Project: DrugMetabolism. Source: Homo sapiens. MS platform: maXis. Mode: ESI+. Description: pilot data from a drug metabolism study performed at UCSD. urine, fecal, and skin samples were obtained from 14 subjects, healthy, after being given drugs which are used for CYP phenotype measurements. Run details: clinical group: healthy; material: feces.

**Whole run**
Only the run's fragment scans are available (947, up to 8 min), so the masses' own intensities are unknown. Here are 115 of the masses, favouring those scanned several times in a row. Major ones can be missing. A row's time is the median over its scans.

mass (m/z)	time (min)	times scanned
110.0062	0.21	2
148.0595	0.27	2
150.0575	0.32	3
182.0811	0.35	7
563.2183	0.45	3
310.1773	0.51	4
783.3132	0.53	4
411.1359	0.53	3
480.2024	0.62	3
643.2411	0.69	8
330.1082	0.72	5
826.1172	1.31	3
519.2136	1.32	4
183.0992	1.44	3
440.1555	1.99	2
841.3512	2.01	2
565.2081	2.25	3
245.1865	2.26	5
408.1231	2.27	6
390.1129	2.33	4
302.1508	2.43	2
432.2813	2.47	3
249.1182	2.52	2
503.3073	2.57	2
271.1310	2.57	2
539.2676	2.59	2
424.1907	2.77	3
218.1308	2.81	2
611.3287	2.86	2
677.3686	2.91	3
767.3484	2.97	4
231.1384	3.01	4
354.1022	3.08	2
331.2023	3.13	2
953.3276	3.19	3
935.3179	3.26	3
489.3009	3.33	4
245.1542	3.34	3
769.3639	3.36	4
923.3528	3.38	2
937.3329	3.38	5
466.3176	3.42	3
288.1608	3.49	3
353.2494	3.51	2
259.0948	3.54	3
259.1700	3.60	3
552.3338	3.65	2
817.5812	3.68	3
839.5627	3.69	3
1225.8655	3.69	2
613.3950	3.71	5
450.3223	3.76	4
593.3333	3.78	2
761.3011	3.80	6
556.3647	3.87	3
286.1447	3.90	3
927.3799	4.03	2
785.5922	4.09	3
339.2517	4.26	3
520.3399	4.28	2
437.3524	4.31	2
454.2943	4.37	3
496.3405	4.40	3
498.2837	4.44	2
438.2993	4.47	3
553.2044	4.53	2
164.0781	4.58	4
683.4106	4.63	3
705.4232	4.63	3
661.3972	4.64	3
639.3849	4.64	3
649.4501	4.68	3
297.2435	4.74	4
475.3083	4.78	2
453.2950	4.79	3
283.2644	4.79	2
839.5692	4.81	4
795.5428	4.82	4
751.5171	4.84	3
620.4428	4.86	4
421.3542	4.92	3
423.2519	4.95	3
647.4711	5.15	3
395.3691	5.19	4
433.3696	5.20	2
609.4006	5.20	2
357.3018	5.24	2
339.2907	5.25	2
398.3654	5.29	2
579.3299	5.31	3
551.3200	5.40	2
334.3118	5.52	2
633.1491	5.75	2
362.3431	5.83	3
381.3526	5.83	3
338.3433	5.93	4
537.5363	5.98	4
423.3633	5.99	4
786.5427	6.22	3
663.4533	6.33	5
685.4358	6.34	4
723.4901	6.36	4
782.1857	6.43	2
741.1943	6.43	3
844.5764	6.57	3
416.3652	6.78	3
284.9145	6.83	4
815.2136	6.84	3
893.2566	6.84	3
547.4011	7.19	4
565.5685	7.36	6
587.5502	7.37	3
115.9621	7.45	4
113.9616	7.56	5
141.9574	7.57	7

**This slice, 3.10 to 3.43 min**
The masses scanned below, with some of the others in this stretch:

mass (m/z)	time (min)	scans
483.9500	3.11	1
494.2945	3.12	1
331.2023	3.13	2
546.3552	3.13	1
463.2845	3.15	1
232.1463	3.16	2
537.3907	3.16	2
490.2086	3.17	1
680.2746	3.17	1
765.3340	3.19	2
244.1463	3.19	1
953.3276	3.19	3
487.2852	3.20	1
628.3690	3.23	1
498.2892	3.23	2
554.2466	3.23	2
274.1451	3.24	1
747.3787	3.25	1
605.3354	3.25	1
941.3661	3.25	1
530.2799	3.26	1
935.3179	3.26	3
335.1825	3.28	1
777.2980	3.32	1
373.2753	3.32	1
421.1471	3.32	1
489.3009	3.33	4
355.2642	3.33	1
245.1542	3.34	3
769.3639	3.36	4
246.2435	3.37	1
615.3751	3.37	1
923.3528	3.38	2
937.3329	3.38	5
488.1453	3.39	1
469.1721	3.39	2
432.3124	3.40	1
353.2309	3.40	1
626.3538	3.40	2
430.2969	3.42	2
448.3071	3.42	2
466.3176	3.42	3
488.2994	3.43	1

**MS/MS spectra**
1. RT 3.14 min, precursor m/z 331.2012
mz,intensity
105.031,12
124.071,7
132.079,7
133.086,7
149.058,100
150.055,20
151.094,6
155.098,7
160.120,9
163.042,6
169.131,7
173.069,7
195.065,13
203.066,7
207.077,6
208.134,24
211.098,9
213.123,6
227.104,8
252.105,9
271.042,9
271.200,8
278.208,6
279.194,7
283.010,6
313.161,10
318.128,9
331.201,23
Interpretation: Formula candidates: C19H27N2O3+ 0.44. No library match.

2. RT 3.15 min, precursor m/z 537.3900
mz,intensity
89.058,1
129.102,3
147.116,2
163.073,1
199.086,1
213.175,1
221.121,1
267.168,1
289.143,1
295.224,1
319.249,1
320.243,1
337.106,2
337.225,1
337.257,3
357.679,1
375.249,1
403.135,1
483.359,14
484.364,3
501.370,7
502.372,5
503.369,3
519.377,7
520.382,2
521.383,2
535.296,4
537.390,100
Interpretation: [M+H]+ of C30H52N2O6; probably Lys-CA, CC(CCC(=O)NC(CCCCN)C(=O)O)C1CCC2C3C(O)CC4CC(O)CCC4(C)C3CC(O)C12C or a near isomer.
Candidates for C30H52N2O6 [M+H]+, with the chance of each:
Lys-CA, CC(CCC(=O)NC(CCCCN)C(=O)O)C1CCC2C3C(O)CC4CC(O)CCC4(C)C3CC(O)C12C (0.31)
CC(CCC(=O)NC(CCCCN)C(=O)O)C1C(O)CC2C3C(O)CC4CC(O)CCC4(C)C3CCC21C (in silico) (0.03)
something else (0.66)
Peaks:
537.390 precursor
519.377 C30H51N2O5+
501.370 C30H49N2O4+
483.359 C30H47N2O3+
337.257 C17H37O6+
320.243 C16H34NO5+
289.143 C17H21O4+
267.168 C14H23N2O3+
199.086 C12H11N2O+
163.073 C10H11O2+
147.116 C11H15+
129.102 C6H13N2O+

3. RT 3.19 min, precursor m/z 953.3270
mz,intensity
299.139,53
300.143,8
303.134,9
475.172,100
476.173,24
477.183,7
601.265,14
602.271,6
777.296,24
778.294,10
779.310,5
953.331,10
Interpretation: C45H53N4O19+; most likely C45H52N4O19 as [M+H]+. No structure assigned.
Peaks:
953.331 precursor
777.296 C39H45N4O13+
303.134 C16H19N2O4+
299.139 C17H19N2O3+

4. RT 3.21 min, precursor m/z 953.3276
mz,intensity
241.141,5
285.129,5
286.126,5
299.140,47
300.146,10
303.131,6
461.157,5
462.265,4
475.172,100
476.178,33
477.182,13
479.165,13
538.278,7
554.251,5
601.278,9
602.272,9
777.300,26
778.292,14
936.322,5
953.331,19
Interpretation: C45H53N4O19+; most likely C45H52N4O19 as [M+H]+. No structure assigned.
Peaks:
953.331 precursor
286.126 C13H20NO6+

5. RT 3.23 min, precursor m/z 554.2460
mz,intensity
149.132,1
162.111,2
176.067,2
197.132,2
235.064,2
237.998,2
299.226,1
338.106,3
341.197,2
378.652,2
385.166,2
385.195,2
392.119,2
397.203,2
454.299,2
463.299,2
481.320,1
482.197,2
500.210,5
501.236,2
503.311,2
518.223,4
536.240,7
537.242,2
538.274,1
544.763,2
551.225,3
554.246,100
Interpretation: Losses from the precursor: 2 H2O to 518.223, 3 H2O to 500.210. Fragments with one fitting formula: 149.132 C11H17+. No confident formula. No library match.

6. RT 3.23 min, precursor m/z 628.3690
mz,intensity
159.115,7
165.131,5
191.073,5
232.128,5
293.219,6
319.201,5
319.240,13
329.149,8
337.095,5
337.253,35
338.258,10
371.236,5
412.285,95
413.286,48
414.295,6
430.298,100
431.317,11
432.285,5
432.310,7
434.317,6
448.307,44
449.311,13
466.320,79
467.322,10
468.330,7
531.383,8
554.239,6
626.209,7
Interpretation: C32H54NO11+; most likely C32H53NO11 as [M+H]+. No structure assigned. Likely class: Steroids and steroid derivatives.
Candidates for C32H53NO11 [M+H]+, with the chance of each:
CC(CCC(=O)NCC(=O)O)C1CCC2C3C(O)CC4CC(OC5OC(CO)C(O)C(O)C5O)CCC4(C)C3CC(O)C12C (in silico) (0.08)
CC(CCC(=O)NCC(=O)O)C1CCC2C3C(O)CC4CC(O)CCC4(C)C3CC(OC3OC(CO)C(O)C(O)C3O)C12C (in silico) (0.05)
CC(CCC(=O)NCC(=O)O)C1CCC2C3C(OC4OC(CO)C(O)C(O)C4O)CC4CC(O)CCC4(C)C3CC(O)C12C (in silico) (0.03)
something else (0.84)
Peaks:
468.330 C26H46NO6+
448.307 C26H42NO5+
432.310 C26H42NO4+
413.286 C23H41O6+
412.285 C19H42NO8+
337.253 C24H33O+
329.149 C23H21O2+
319.240 C24H31+
159.115 C12H15+

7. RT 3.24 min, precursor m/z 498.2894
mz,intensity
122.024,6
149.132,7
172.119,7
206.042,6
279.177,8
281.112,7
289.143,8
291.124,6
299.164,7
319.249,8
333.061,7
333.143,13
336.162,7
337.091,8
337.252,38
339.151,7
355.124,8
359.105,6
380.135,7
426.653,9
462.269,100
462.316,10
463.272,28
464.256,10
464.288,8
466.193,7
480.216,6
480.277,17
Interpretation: Composition C26H44NO6S+; not identified further.
Peaks:
480.277 C26H42NO5S+
462.269 C26H40NO4S+
336.162 C18H26NO3S+
299.164 C16H27O3S+
206.042 C10H8NO4+
149.132 C11H17+
122.024 C6H4NO2+

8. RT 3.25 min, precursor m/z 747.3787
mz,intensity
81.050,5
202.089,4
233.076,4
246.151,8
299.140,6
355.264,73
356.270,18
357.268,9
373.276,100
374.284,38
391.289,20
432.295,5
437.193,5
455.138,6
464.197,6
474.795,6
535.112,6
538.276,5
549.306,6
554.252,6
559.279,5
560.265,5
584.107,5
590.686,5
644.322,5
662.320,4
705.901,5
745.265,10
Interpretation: Composition C36H59O16+; not identified further. A better scan would help confirm this.

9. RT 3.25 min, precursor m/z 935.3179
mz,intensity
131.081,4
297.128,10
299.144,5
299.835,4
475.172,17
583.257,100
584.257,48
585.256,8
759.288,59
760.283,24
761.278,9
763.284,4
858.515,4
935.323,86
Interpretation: Ion formula probably C45H51N4O18+.
Peaks:
935.323 precursor
131.081 C5H11N2O2+

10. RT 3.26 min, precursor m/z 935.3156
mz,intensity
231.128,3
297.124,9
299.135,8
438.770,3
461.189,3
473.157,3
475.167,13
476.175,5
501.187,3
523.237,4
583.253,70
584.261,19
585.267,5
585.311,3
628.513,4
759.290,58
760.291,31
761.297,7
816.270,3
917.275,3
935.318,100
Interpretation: Ion formula probably C45H51N4O18+.

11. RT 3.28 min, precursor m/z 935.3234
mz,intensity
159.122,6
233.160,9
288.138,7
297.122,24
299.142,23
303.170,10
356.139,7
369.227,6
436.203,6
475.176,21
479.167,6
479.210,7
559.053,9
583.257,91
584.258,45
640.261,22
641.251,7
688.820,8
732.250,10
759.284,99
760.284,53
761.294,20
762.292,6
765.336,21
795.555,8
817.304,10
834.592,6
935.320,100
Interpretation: Ion formula probably C45H51N4O18+. This ion alone may not settle the call.
Peaks:
935.320 precursor
759.284 C39H43N4O12+
732.250 C35H42NO16+
356.139 C22H18N3O2+
297.122 C17H17N2O3+
233.160 C9H21N4O3+

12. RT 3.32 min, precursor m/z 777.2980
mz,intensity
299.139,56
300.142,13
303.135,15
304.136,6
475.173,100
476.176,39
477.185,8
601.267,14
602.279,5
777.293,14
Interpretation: C39H45N4O13+; most likely C39H44N4O13 as [M+H]+. No structure assigned.
Peaks:
777.293 precursor
602.279 C34H40N3O7+

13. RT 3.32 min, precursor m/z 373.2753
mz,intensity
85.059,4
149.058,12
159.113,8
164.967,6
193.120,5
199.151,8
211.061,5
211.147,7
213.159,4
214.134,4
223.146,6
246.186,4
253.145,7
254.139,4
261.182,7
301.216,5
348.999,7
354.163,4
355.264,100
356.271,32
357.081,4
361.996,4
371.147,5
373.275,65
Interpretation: Composition C24H37O3+; not identified further.
Peaks:
373.275 precursor
355.264 C24H35O2+
301.216 C20H29O2+
261.182 C17H25O2+
211.147 C16H19+
149.058 C9H9O2+

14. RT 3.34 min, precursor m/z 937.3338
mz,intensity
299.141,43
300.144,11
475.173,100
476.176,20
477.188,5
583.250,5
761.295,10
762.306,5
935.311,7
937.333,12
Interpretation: [M+H]+ of C45H52N4O18; a weak lead is Bilirubin diglucuronide, C=CC1=C(C)C(=Cc2[nH]c(Cc3[nH]c(C=C4NC(=O)C(C)=C4C=C)c(C)c3CCC(=O)OC3OC(C(=O)O)C(O)C(O)C3O)c(CCC(=O)OC3OC(C(=O)O)C(O)C(O)C3O)c2C)NC1=O or something close to it.
Candidates for C45H52N4O18 [M+H]+, with the chance of each:
Bilirubin diglucuronide, C=CC1=C(C)C(=Cc2[nH]c(Cc3[nH]c(C=C4NC(=O)C(C)=C4C=C)c(C)c3CCC(=O)OC3OC(C(=O)O)C(O)C(O)C3O)c(CCC(=O)OC3OC(C(=O)O)C(O)C(O)C3O)c2C)NC1=O (0.30)
C=CC1=C(C)C(OC(=O)C2OC(O)C(O)C(O)C2O)=NC1=Cc1[nH]c(Cc2[nH]c(C=C3N=C(OC(=O)C4OC(O)C(O)C(O)C4O)C(C=C)=C3C)c(C)c2CCC(=O)O)c(CCC(=O)O)c1C (0.04)
something else (0.66)

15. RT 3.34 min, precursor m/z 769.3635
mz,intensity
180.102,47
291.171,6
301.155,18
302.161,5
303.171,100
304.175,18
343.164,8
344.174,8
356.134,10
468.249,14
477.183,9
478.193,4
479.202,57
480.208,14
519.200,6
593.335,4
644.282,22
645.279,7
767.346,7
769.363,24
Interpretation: C39H53N4O12+; most likely C39H52N4O12 as [M+H]+. No structure assigned.
Peaks:
769.363 precursor
519.200 C30H31O8+
356.134 C16H22NO8+
344.174 C22H22N3O+
343.164 C19H23N2O4+
180.102 C10H14NO2+

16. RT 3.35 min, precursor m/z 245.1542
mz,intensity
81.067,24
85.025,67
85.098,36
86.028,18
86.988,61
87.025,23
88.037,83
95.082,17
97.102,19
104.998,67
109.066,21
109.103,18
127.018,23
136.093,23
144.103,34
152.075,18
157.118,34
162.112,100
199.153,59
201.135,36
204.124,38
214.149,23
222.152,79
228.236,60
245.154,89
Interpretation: Fragments with one fitting formula: 97.102 C7H13+. No confident formula. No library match.

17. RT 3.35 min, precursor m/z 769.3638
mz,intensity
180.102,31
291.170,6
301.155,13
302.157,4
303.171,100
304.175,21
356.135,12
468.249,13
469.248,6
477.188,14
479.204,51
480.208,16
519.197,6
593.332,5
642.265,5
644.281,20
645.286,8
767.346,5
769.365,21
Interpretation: C39H53N4O12+; most likely C39H52N4O12 as [M+H]+. No structure assigned. Likely class: Tetrapyrroles and derivatives.
Peaks:
769.365 precursor
593.332 C33H45N4O6+
291.170 C16H23N2O3+
180.102 C10H14NO2+

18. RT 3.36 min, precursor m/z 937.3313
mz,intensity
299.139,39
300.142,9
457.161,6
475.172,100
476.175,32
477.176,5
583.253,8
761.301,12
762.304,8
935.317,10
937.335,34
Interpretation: [M+H]+ of C45H52N4O18; a weak lead is Bilirubin diglucuronide, C=CC1=C(C)C(=Cc2[nH]c(Cc3[nH]c(C=C4NC(=O)C(C)=C4C=C)c(C)c3CCC(=O)OC3OC(C(=O)O)C(O)C(O)C3O)c(CCC(=O)OC3OC(C(=O)O)C(O)C(O)C3O)c2C)NC1=O or something close to it. Likely class: Tetrapyrroles and derivatives.
Candidates for C45H52N4O18 [M+H]+, with the chance of each:
Bilirubin diglucuronide, C=CC1=C(C)C(=Cc2[nH]c(Cc3[nH]c(C=C4NC(=O)C(C)=C4C=C)c(C)c3CCC(=O)OC3OC(C(=O)O)C(O)C(O)C3O)c(CCC(=O)OC3OC(C(=O)O)C(O)C(O)C3O)c2C)NC1=O (0.30)
C=CC1=C(C)C(OC(=O)C2OC(O)C(O)C(O)C2O)=NC1=Cc1[nH]c(Cc2[nH]c(C=C3N=C(OC(=O)C4OC(O)C(O)C(O)C4O)C(C=C)=C3C)c(C)c2CCC(=O)O)c(CCC(=O)O)c1C (0.04)
something else (0.66)
Peaks:
937.335 precursor
761.301 C39H45N4O12+

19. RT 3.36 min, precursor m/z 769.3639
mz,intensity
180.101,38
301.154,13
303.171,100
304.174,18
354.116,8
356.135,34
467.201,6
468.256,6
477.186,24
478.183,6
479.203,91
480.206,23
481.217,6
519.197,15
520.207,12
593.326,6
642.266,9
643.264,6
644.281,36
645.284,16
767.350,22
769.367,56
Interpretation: C39H53N4O12+; most likely C39H52N4O12 as [M+H]+. No structure assigned.
Peaks:
769.367 precursor
354.116 C16H20NO8+
301.154 C17H21N2O3+
180.101 C10H14NO2+

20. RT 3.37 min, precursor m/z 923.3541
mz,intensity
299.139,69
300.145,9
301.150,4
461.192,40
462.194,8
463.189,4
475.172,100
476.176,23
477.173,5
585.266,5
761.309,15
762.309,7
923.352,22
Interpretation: C45H55N4O17+; most likely C45H54N4O17 as [M+H]+. No structure assigned.
Candidates for C45H54N4O17 [M+H]+, with the chance of each:
C=CC1=C(C)C(=Cc2[nH]c(Cc3[nH]c(C=C4NC(=O)C(C)=C4C=C)c(C)c3CCC(=O)OC3OC(CO)C(O)C(O)C3O)c(CCC(=O)OC3C(O)OC(C(=O)O)C(O)C3O)c2C)NC1=O (in silico) (0.05)
C=CC1=C(C)C(=Cc2[nH]c(Cc3[nH]c(C=C4NC(=O)C(C)=C4C=C)c(C)c3CCC(=O)OC3OC(CO)C(O)C(O)C3O)c(CCC(=O)OC3OC(C(=O)O)C(O)C(O)C3O)c2C)NC1=O (in silico) (0.04)
C=CC1=C(C)C(=Cc2[nH]c(Cc3c(CCC(=O)O)c(C)c(C=C4NC(=O)C(C)=C4C=C)n3C3OC(CO)C(O)C(O)C3O)c(CCC(=O)OC3OC(C(=O)O)C(O)C(O)C3O)c2C)NC1=O (in silico) (0.03)
something else (0.88)

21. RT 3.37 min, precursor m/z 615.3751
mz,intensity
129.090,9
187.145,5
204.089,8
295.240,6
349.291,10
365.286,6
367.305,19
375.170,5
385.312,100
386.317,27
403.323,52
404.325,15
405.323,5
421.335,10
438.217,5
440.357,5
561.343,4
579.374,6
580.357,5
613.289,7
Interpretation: C32H55O11+; most likely C32H54O11 as [M+H]+. No structure assigned.

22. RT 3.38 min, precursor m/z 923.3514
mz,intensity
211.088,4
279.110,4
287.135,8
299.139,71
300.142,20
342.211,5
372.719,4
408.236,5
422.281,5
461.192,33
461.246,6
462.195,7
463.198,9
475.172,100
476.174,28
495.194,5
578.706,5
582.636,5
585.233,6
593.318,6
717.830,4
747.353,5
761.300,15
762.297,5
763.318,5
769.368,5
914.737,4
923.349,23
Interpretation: C45H55N4O17+; most likely C45H54N4O17 as [M+H]+. No structure assigned. A better scan would help confirm this.
Peaks:
923.349 precursor
761.300 C39H45N4O12+
342.211 C14H32NO8+
211.088 C13H11N2O+

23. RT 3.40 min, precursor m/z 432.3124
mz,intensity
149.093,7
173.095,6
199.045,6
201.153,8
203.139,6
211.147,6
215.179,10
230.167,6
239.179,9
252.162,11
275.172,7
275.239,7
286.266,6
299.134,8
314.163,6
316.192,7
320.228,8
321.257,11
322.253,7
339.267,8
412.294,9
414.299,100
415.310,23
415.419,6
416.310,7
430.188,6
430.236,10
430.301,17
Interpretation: Composition C26H42NO4+; not identified further. May be an in-source fragment.
Peaks:
414.299 C26H40NO3+
339.267 C24H35O+
322.253 C23H32N+
321.257 C24H33+
316.192 C19H26NO3+
239.179 C18H23+
215.179 C16H23+
211.147 C16H19+
173.095 C12H13O+

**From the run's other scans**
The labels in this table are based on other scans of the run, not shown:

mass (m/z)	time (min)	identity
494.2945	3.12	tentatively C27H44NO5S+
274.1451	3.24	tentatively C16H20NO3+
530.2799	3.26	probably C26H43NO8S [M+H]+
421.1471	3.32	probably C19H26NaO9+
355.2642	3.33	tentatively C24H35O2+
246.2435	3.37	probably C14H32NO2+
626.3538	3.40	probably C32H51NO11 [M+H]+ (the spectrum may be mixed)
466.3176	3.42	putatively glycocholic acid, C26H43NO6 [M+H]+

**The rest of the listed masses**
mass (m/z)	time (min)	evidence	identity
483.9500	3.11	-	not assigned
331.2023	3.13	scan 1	not assigned
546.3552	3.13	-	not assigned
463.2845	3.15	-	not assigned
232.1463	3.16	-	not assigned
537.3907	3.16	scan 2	likely Lys-CA or an isomer, C30H52N2O6 [M+H]+
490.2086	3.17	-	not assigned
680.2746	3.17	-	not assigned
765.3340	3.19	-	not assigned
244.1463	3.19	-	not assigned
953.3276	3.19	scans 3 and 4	probably C45H52N4O19 [M+H]+
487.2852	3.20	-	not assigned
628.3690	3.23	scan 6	probably C32H53NO11 [M+H]+
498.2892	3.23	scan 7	C26H44NO6S+
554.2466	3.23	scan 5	not assigned
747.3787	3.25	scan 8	probably C36H59O16+
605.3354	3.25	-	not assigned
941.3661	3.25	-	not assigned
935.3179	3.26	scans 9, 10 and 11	tentatively C45H51N4O18+
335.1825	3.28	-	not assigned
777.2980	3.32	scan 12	probably C39H44N4O13 [M+H]+
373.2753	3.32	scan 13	C24H37O3+
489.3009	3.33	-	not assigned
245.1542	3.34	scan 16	not assigned
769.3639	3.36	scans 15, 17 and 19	probably C39H52N4O12 [M+H]+
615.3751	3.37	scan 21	probably C32H54O11 [M+H]+
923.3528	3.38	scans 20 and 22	probably C45H54N4O17 [M+H]+
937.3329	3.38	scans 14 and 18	tentatively Bilirubin diglucuronide or an isomer, C45H52N4O18 [M+H]+
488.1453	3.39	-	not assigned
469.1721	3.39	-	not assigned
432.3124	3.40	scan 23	C26H42NO4+
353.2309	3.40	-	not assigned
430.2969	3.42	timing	probably [M+H-2H2O]+ of the molecule that gives 466.3176 (putatively glycocholic acid)
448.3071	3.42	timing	probably [M+H-H2O]+ of the molecule that gives 466.3176 (putatively glycocholic acid)
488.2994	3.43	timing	probably [M+Na]+ of the molecule that gives 466.3176 (putatively glycocholic acid)

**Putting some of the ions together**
- At 3.42 min, 4 masses probably come from one molecule, putatively glycocholic acid (C26H43NO6): 466.3176 [M+H]+, 488.2994 [M+Na]+, 448.3071 [M+H-H2O]+ and 430.2969 [M+H-2H2O]+.